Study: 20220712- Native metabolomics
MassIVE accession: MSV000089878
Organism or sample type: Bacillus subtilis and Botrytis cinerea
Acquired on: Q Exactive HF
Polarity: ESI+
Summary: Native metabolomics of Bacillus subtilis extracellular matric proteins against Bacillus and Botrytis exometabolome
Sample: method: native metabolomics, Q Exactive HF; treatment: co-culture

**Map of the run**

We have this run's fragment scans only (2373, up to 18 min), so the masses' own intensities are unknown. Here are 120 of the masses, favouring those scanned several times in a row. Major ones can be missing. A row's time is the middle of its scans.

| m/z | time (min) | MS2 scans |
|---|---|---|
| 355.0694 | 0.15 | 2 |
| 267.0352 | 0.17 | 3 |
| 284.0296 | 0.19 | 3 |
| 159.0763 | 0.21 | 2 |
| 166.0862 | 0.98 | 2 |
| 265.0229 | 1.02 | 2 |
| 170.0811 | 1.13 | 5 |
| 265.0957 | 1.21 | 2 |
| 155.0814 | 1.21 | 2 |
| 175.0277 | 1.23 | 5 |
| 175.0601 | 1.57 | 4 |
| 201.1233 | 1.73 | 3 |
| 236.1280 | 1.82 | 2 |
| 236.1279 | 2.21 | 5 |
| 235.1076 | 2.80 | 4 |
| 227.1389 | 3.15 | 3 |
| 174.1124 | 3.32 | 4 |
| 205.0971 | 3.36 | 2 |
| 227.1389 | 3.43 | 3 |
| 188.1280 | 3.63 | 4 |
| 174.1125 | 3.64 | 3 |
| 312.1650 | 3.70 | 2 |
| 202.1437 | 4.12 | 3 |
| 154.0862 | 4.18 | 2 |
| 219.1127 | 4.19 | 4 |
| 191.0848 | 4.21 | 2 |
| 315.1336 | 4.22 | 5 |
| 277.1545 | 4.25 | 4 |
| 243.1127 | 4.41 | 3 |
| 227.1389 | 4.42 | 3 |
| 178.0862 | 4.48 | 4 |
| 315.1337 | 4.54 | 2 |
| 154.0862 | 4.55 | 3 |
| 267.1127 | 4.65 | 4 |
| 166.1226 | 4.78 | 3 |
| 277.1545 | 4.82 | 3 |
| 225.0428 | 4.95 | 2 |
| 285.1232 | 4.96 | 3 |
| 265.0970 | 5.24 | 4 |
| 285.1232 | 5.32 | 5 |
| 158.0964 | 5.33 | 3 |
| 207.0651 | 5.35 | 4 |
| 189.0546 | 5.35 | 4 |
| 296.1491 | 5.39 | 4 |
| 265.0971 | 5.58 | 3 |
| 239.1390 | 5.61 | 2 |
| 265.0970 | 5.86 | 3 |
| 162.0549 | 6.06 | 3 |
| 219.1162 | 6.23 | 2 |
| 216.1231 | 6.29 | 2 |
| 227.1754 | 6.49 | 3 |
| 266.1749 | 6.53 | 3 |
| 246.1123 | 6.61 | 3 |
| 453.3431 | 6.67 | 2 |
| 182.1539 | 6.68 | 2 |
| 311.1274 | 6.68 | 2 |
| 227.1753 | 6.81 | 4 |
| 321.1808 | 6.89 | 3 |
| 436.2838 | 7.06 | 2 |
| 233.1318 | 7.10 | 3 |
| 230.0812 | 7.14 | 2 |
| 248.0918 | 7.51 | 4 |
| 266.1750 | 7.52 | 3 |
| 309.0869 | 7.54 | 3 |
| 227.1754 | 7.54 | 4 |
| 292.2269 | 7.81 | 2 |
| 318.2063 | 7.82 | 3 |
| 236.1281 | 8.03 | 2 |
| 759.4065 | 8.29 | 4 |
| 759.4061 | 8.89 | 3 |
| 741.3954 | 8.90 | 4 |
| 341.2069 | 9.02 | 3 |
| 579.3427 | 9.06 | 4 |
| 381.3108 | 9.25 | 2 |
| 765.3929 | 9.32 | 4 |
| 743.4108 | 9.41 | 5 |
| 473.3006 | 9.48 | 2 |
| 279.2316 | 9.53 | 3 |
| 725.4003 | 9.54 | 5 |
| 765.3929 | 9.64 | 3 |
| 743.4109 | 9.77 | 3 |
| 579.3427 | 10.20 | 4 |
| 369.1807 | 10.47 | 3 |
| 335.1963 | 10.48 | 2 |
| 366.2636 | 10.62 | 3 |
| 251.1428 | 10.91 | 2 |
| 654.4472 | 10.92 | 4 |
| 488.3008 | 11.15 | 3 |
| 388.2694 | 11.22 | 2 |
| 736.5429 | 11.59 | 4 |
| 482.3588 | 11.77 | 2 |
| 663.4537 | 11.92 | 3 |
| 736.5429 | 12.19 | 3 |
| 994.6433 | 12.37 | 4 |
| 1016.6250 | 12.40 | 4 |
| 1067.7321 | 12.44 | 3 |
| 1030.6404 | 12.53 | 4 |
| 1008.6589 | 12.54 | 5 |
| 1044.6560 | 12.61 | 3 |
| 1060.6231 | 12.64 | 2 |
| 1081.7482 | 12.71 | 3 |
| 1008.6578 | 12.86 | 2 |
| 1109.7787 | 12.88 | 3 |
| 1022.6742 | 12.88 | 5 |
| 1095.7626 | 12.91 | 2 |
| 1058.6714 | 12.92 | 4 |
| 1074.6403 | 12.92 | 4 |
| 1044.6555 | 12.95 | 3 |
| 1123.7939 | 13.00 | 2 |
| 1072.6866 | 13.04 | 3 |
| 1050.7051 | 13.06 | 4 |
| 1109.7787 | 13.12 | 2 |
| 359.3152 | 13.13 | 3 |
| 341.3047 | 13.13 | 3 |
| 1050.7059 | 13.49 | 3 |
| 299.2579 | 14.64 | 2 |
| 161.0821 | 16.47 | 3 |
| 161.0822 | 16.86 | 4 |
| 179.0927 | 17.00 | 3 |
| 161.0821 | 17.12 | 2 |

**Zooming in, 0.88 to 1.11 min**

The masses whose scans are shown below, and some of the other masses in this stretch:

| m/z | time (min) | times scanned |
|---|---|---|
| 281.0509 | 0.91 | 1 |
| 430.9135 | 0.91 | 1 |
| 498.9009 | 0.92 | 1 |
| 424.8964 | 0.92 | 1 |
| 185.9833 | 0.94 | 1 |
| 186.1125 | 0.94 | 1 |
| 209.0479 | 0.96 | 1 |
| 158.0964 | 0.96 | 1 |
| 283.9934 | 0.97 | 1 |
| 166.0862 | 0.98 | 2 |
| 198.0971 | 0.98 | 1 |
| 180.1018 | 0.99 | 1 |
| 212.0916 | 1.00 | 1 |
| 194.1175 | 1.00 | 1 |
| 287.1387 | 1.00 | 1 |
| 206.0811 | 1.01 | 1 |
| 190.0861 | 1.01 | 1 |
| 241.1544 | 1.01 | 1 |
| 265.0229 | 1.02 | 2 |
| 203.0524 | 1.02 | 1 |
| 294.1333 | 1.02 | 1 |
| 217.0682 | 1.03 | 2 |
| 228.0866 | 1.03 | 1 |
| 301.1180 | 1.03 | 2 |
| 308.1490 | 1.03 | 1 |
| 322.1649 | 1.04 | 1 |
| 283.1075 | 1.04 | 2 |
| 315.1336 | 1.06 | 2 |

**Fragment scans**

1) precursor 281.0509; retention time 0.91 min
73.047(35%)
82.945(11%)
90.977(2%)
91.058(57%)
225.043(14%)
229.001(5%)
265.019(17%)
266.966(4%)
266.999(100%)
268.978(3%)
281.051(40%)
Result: Reads as siloxane background ion.

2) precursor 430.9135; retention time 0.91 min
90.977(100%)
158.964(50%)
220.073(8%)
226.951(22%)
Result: Reads as salt cluster ion.

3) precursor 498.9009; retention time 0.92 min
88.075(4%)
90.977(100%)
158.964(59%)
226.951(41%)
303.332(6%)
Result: Reads as salt cluster ion.

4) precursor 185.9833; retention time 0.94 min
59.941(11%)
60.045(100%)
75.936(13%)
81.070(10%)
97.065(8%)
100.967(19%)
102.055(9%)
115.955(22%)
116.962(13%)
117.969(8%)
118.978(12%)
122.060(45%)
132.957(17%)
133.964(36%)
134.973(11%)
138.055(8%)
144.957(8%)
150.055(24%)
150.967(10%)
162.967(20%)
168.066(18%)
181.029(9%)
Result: Reads as inorganic or metal-containing ion.

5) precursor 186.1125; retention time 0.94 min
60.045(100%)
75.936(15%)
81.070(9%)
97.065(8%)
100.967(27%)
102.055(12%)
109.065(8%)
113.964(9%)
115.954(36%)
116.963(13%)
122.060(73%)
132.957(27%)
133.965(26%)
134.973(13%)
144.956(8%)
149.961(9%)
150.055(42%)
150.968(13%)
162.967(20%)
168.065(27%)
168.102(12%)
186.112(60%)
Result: C9H16NO3+; most likely C9H15NO3 as [M+H]+. No structure assigned.

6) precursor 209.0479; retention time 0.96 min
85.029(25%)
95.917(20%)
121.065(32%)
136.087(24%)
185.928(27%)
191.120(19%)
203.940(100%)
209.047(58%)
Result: Low-mass fragments fit 121.065 C8H9O+, 85.029 C4H5O2+. Formula: undetermined. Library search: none.

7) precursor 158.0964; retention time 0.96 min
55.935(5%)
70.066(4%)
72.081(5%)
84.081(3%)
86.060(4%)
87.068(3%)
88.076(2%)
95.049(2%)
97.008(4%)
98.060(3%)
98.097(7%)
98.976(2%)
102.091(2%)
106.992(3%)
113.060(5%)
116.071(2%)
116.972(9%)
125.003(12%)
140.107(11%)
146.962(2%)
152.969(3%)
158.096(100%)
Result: Ion formula probably C11H12N+. This spectrum alone may not be enough to confirm it.

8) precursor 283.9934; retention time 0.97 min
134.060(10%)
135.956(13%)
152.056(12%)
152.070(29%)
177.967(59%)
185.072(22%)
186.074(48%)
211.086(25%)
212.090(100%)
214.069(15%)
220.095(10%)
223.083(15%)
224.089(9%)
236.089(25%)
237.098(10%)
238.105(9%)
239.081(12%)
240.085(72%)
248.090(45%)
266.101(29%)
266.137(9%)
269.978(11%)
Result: Formula: undetermined. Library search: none.

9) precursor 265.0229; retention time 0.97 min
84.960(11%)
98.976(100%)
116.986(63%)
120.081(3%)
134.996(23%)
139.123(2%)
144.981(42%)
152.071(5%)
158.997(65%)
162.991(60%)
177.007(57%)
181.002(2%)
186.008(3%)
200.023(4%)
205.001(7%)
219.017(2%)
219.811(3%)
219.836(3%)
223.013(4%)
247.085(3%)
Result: Reads as calcium adduct ion (CaC7H13O8+).

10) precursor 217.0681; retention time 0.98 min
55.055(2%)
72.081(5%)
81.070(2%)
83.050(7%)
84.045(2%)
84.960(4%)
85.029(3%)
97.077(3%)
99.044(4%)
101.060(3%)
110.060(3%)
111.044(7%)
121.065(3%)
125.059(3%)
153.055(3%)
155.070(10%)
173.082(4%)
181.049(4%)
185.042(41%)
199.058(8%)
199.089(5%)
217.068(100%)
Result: C7H14NaO6+; most likely C7H14O6 as [M+Na]+. No structure assigned.
Assigned peaks:
217.068 C7H14NaO6+ precursor
199.058 C7H12NaO5+ (loss of H2O)
185.042 C6H10NaO5+ (loss of CH4O)
125.059 C7H9O2+
111.044 C6H7O2+
101.060 C5H9O2+ (loss of C2H5NaO4)
99.044 C5H7O2+
85.029 C4H5O2+
83.050 C5H7O+
81.070 C6H9+
55.055 C4H7+ (loss of C3H7NaO6)

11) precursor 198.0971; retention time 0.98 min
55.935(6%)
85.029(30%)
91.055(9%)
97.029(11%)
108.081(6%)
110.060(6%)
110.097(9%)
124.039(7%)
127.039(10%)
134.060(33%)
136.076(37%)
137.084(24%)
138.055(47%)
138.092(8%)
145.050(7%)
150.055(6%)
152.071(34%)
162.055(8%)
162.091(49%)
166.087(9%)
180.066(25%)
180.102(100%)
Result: Ion formula probably C6H16NO6+. Another ion of the same compound would help confirm this. Much of the strong signal is not assigned to this ion.

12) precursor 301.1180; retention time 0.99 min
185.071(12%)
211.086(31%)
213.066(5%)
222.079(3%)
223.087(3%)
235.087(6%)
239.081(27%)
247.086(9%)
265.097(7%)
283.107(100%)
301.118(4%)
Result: [M+H]+ of C16H16N2O4; best candidate, uncertain: 3,4,5-trihydroxy-1-(9H-pyrido[3,4-b]indol-1-yl)pentan-1-one, O=C(CC(O)C(O)CO)c1nccc2c1[nH]c1ccccc12. Likely class: Harmala alkaloids.
Assigned peaks:
301.118 C16H17N2O4+ precursor
283.107 C16H15N2O3+ (loss of H2O)
265.097 C16H13N2O2+ (loss of 2 H2O)
247.086 C16H11N2O+ (loss of 3 H2O)
239.081 C14H11N2O2+ (loss of C2H6O2)
235.087 C15H11N2O+
213.066 C12H9N2O2+ (loss of C4H8O2)
211.086 C13H11N2O+ (loss of C3H6O3)
185.071 C11H9N2O+ (loss of C5H8O3)
Candidates for C16H16N2O4 [M+H]+, with the chance of each:
3,4,5-trihydroxy-1-(9H-pyrido[3,4-b]indol-1-yl)pentan-1-one, O=C(CC(O)C(O)CO)c1nccc2c1[nH]c1ccccc12 (0.64)
3,4,5-trihydroxy-2-(9H-pyrido[3,4-b]indol-1-yl)pentanal, O=CC(c1nccc2c1[nH]c1ccccc12)C(O)C(O)CO (0.03)
none of these (0.33)

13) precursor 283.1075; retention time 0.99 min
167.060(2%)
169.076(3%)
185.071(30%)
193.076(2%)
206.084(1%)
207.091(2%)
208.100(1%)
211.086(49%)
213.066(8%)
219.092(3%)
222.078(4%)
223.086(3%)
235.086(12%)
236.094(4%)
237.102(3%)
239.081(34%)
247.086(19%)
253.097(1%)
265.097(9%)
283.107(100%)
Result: C16H15N2O3+; most likely C16H14N2O3 as [M+H]+. No structure assigned.
Assigned peaks:
283.107 C16H15N2O3+ precursor
265.097 C16H13N2O2+ (loss of H2O)
247.086 C16H11N2O+ (loss of 2 H2O)
239.081 C14H11N2O2+ (loss of C2H4O)
235.086 C15H11N2O+ (loss of CH4O2)
223.086 C14H11N2O+ (loss of C2H4O2)
219.092 C15H11N2+ (loss of CH2O2 + H2O)
213.066 C12H9N2O2+ (loss of C4H6O)
211.086 C13H11N2O+ (loss of C3H4O2)
207.091 C14H11N2+ (loss of C2H4O3)
185.071 C11H9N2O+ (loss of C5H6O2)
169.076 C11H9N2+ (loss of C5H6O3)
167.060 C11H7N2+ (loss of C5H8O3)

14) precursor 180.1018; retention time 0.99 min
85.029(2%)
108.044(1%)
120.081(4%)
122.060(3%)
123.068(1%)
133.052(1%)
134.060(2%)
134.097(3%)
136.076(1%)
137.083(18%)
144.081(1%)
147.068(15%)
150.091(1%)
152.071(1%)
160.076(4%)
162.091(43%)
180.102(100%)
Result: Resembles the [M+H]+ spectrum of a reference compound (CCCNc1ccc(OC)cc1, m/z 166.1226); the precursor differs by +O -H2. That gives C10H13NO2 ([M+H]+). The link is tentative.
Assigned peaks:
180.102 C10H14NO2+ precursor
162.091 C10H12NO+ (loss of H2O)
147.068 C9H9NO+•
137.083 C8H11NO+•
134.060 C8H8NO+ (loss of C2H6O)
120.081 C8H10N+ (loss of C2H4O2)

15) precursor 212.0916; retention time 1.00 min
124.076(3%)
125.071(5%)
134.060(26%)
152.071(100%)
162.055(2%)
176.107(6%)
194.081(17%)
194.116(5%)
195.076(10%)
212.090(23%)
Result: C10H14NO4+; most likely C10H13NO4 as [M+H]+. No structure assigned.
Assigned peaks:
212.090 C10H14NO4+ precursor
194.081 C10H12NO3+ (loss of H2O)
152.071 C8H10NO2+ (loss of C2H4O2)
134.060 C8H8NO+ (loss of C2H6O3)
Candidates for C10H13NO4 [M+H]+, with the chance of each:
CC(=O)OCc1c(CO)cnc(C)c1O (0.08)
CC(=O)OCc1cnc(C)c(O)c1CO (in silico) (0.03)
none of these (0.89)

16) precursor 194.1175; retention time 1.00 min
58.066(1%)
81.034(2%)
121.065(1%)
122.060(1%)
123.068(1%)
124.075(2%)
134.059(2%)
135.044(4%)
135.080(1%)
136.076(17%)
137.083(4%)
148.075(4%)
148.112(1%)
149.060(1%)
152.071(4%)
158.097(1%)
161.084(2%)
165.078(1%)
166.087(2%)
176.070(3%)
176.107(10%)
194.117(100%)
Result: The ion is C11H16NO2+.
Assigned peaks:
194.117 C11H16NO2+ precursor
176.107 C11H14NO+ (loss of H2O)
166.087 C9H12NO2+ (loss of C2H4)
161.084 C10H11NO+•
158.097 C11H12N+ (loss of 2 H2O)
152.071 C8H10NO2+ (loss of C3H6)
149.060 C9H9O2+ (loss of C2H7N)
148.112 C10H14N+ (loss of CH2O2)
148.075 C9H10NO+ (loss of C2H6O)
137.083 C8H11NO+•
136.076 C8H10NO+ (loss of C3H6O)
135.080 C9H11O+ (loss of C2H5NO)
135.044 C8H7O2+ (loss of C3H9N)
134.059 C8H8NO+ (loss of C3H8O)
124.075 C7H10NO+ (loss of C4H6O)
122.060 C7H8NO+ (loss of C4H8O)
121.065 C8H9O+ (loss of C3H7NO)
81.034 C5H5O+ (loss of C6H11NO)
58.066 C3H8N+ (loss of C8H8O2)
Candidates for C11H15NO2 [M+H]+, with the chance of each:
CC(=O)CC(C)Nc1ccc(O)cc1 (0.34)
none of these (0.66)

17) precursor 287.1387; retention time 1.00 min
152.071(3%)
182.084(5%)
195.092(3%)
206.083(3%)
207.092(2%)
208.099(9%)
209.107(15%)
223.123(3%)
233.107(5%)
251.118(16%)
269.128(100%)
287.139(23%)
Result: C16H19N2O3+; most likely C16H18N2O3 as [M+H]+. No structure assigned.
Assigned peaks:
287.139 C16H19N2O3+ precursor
269.128 C16H17N2O2+ (loss of H2O)
251.118 C16H15N2O+ (loss of 2 H2O)
233.107 C16H13N2+ (loss of 3 H2O)
209.107 C14H13N2+ (loss of C2H6O3)
Candidates for C16H18N2O3 [M+H]+, with the chance of each:
5-(9H-pyrido[3,4-b]indol-1-yl)pentane-1,2,5-triol, OCC(O)CCC(O)c1nccc2c1[nH]c1ccccc12 (in silico) (0.07)
CC(C(O)CO)C(O)c1nccc2c1[nH]c1ccccc12 (in silico) (0.05)
OCC(O)C(O)CCc1nccc2c1[nH]c1ccccc12 (in silico) (0.03)
none of these (0.85)

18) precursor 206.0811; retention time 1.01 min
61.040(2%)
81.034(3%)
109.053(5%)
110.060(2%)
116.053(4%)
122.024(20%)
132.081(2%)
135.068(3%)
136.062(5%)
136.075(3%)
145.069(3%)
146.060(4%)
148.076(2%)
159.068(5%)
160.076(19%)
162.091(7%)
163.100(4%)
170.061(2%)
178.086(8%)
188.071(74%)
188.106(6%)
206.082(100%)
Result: C11H12NO3+; most likely C11H11NO3 as [M+H]+. No structure assigned.
Assigned peaks:
206.082 C11H12NO3+ precursor
188.071 C11H10NO2+ (loss of H2O)
178.086 C10H12NO2+ (loss of CO)
162.091 C10H12NO+ (loss of CO2)
160.076 C10H10NO+ (loss of CH2O2)
146.060 C9H8NO+ (loss of C2H4O2)
122.024 C6H4NO2+ (loss of C5H8O)
Candidates for C11H11NO3 [M+H]+, with the chance of each:
C#CCCC(=O)Nc1c(O)cccc1O (in silico) (0.14)
3-[(4-hydroxyanilino)methylidene]oxolan-2-one, O=C1OCCC1=CNc1ccc(O)cc1 (0.05)
none of these (0.81)

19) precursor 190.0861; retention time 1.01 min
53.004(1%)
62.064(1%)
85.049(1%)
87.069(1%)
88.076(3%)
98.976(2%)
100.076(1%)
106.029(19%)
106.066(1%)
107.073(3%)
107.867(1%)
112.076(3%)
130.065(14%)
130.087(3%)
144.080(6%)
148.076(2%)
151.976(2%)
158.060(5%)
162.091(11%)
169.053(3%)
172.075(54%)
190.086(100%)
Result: The ion is C11H12NO2+.
Assigned peaks:
190.086 C11H12NO2+ precursor
172.075 C11H10NO+ (loss of H2O)
162.091 C10H12NO+ (loss of CO)
158.060 C10H8NO+ (loss of CH4O)
144.080 C10H10N+ (loss of CH2O2)
130.065 C9H8N+ (loss of C2H4O2)
106.029 C6H4NO+ (loss of C5H8O)

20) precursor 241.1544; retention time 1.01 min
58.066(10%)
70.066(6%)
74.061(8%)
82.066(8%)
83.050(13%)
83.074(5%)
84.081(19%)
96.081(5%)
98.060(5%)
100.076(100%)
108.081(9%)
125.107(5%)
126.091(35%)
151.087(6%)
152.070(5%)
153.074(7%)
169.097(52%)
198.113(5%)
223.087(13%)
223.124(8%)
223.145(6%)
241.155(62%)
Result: The ion is C12H21N2O3+.
Assigned peaks:
241.155 C12H21N2O3+ precursor
223.145 C12H19N2O2+ (loss of H2O)
198.113 C10H16NO3+ (loss of C2H5N)
169.097 C8H13N2O2+ (loss of C4H8O)
152.070 C8H10NO2+ (loss of C4H11NO)
151.087 C8H11N2O+ (loss of C4H10O2)
126.091 C7H12NO+ (loss of C5H9NO2)
125.107 C7H13N2+ (loss of C5H8O3)
108.081 C7H10N+ (loss of C5H11NO3)
100.076 C5H10NO+ (loss of C7H11NO2)
98.060 C5H8NO+ (loss of C7H13NO2)
96.081 C6H10N+ (loss of C6H11NO3)
84.081 C5H10N+ (loss of C7H11NO3)
83.050 C5H7O+ (loss of C7H14N2O2)
82.066 C5H8N+ (loss of C7H13NO3)
74.061 C3H8NO+ (loss of C9H13NO2)
70.066 C4H8N+ (loss of C8H13NO3)
58.066 C3H8N+ (loss of C9H13NO3)

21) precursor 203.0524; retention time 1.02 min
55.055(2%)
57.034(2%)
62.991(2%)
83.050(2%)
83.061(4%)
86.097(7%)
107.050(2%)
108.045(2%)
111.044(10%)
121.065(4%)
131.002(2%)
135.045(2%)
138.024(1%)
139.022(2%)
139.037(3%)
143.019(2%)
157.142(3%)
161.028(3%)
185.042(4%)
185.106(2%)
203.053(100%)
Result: Neutral losses: H2O to 185.042, CH2O2 + H2O to 139.037. Low-mass fragments fit 108.045 C6H6NO+, 57.034 C3H5O+. Formula: undetermined. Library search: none.

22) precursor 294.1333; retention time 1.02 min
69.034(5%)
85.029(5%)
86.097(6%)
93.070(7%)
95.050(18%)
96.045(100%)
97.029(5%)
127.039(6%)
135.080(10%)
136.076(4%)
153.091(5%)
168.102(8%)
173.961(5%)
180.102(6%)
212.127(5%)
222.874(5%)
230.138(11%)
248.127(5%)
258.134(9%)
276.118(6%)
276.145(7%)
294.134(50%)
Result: The ion is C15H20NO5+.
Assigned peaks:
294.134 C15H20NO5+ precursor
180.102 C10H14NO2+ (loss of C5H6O3)
168.102 C9H14NO2+ (loss of C6H6O3)
153.091 C9H13O2+ (loss of C6H7NO3)
135.080 C9H11O+ (loss of C6H9NO4)
127.039 C6H7O3+ (loss of C9H13NO2)
97.029 C5H5O2+ (loss of C10H15NO3)
96.045 C5H6NO+ (loss of C10H14O4)
95.050 C6H7O+ (loss of C9H13NO4)
93.070 C7H9+
86.097 C5H12N+
85.029 C4H5O2+
69.034 C4H5O+

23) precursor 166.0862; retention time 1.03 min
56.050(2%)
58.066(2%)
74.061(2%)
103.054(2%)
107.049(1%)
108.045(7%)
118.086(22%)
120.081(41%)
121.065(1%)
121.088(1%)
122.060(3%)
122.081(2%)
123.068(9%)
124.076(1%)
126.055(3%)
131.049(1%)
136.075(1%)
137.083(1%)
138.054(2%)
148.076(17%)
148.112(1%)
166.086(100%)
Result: C9H12NO2+; most likely C9H11NO2 as [M+H]+. No structure assigned.
Assigned peaks:
166.086 C9H12NO2+ precursor
148.076 C9H10NO+ (loss of H2O)
138.054 C7H8NO2+ (loss of C2H4)
126.055 C6H8NO2+ (loss of C3H4)
123.068 C7H9NO+•
122.060 C7H8NO+ (loss of C2H4O)
120.081 C8H10N+ (loss of CH2O2)
108.045 C6H6NO+ (loss of C3H6O)
103.054 C8H7+ (loss of CH5NO2)
74.061 C3H8NO+ (loss of C6H4O)
58.066 C3H8N+ (loss of C6H4O2)
56.050 C3H6N+ (loss of C6H6O2)

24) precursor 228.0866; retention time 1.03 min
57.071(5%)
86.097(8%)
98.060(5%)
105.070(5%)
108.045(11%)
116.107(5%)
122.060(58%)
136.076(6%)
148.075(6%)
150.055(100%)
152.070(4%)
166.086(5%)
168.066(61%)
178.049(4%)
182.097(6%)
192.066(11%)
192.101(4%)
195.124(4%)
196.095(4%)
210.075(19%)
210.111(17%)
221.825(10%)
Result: C10H14NO5+; most likely C10H13NO5 as [M+H]+. No structure assigned.
Assigned peaks:
192.066 C10H10NO3+ (loss of 2 H2O)
178.049 C9H8NO3+
168.066 C8H10NO3+ (loss of C2H4O2)
166.086 C9H12NO2+ (loss of CH2O3)
150.055 C8H8NO2+ (loss of C2H6O3)
148.075 C9H10NO+ (loss of CH4O4)
136.076 C8H10NO+ (loss of C2H4O4)
122.060 C7H8NO+ (loss of C3H6O4)
108.045 C6H6NO+ (loss of C4H8O4)
105.070 C8H9+ (loss of C2H5NO5)
98.060 C5H8NO+ (loss of C5H6O4)
57.071 C4H9+ (loss of C6H5NO5)

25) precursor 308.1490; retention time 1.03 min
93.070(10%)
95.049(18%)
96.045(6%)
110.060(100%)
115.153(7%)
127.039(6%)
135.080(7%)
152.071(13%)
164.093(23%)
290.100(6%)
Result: Formula candidates: C16H22NO5+ 0.64. Under C16H22NO5+: peaks explained: 164.093 C6H14NO4+, 152.071 C8H10NO2+, 135.080 C9H11O+, 127.039 C6H7O3+, 110.060 C6H8NO+, 96.045 C5H6NO+, 95.049 C6H7O+, 93.070 C7H9+. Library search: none.

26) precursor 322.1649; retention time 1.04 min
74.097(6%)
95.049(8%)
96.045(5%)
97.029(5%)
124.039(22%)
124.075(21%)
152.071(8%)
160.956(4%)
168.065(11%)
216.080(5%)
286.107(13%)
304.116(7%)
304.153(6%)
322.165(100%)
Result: Ion formula probably C17H24NO5+.
Assigned peaks:
322.165 C17H24NO5+ precursor
168.065 C8H10NO3+ (loss of C9H14O2)
152.071 C8H10NO2+ (loss of C9H14O3)
124.075 C7H10NO+ (loss of C10H14O4)
124.039 C6H6NO2+ (loss of C11H18O3)
97.029 C5H5O2+
96.045 C5H6NO+
95.049 C6H7O+
74.097 C4H12N+

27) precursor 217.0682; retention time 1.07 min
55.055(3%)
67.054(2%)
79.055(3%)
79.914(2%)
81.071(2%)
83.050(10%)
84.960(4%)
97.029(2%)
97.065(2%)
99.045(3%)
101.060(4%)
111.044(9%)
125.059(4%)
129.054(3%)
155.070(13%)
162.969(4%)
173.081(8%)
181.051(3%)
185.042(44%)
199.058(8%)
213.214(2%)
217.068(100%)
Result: C7H14NaO6+; most likely C7H14O6 as [M+Na]+. No structure assigned.
Assigned peaks:
217.068 C7H14NaO6+ precursor
199.058 C7H12NaO5+ (loss of H2O)
185.042 C6H10NaO5+ (loss of CH4O)
129.054 C6H9O3+
125.059 C7H9O2+
111.044 C6H7O2+
101.060 C5H9O2+ (loss of C2H5NaO4)
99.045 C5H7O2+
97.065 C6H9O+
97.029 C5H5O2+
83.050 C5H7O+
81.071 C6H9+
79.055 C6H7+
67.054 C5H7+
55.055 C4H7+ (loss of C3H7NaO6)

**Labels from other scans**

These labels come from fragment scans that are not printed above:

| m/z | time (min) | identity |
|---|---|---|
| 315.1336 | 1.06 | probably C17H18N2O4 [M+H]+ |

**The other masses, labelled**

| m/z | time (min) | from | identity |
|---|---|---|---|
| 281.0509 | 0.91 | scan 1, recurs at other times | probably a siloxane background ion (perhaps background, or a peak's tail) |
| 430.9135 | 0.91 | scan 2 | probably a salt cluster ion |
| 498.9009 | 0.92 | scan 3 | probably a salt cluster ion |
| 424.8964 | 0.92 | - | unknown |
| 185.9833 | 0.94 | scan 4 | probably an inorganic or metal-containing ion |
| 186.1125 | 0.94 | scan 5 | probably C9H15NO3 [M+H]+ |
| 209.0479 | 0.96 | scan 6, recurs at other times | unknown (perhaps background, or a peak's tail) |
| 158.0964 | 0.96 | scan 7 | tentatively C11H12N+ |
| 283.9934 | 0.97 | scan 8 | unknown |
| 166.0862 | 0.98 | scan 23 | probably C9H11NO2 [M+H]+ |
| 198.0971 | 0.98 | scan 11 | tentatively C6H16NO6+ (the spectrum may be mixed) |
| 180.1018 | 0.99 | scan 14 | probably C10H13NO2 [M+H]+ |
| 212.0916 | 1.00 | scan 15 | probably C10H13NO4 [M+H]+ |
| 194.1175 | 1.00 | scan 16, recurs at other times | C11H16NO2+ (perhaps background, or a peak's tail) |
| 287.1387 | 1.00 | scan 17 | probably C16H18N2O3 [M+H]+ |
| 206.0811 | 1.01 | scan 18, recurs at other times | probably C11H11NO3 [M+H]+ (perhaps background, or a peak's tail) |
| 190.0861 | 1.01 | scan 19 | C11H12NO2+ |
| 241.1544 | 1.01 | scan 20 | C12H21N2O3+ |
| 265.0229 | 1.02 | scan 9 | probably a calcium adduct ion |
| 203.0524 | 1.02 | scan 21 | unknown |
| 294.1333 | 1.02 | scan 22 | C15H20NO5+ |
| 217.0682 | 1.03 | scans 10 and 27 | probably C7H14O6 [M+Na]+ |
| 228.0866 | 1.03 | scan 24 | probably C10H13NO5 [M+H]+ |
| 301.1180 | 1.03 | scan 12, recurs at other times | tentatively 3,4,5-trihydroxy-1-(9H-pyrido[3,4-b]indol-1-yl)pentan-1-one, C16H16N2O4 [M+H]+ (perhaps background, or a peak's tail) |
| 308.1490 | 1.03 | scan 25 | unknown |
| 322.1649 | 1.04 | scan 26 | tentatively C17H24NO5+ |
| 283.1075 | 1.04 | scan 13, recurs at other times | probably C16H14N2O3 [M+H]+ (perhaps background, or a peak's tail) |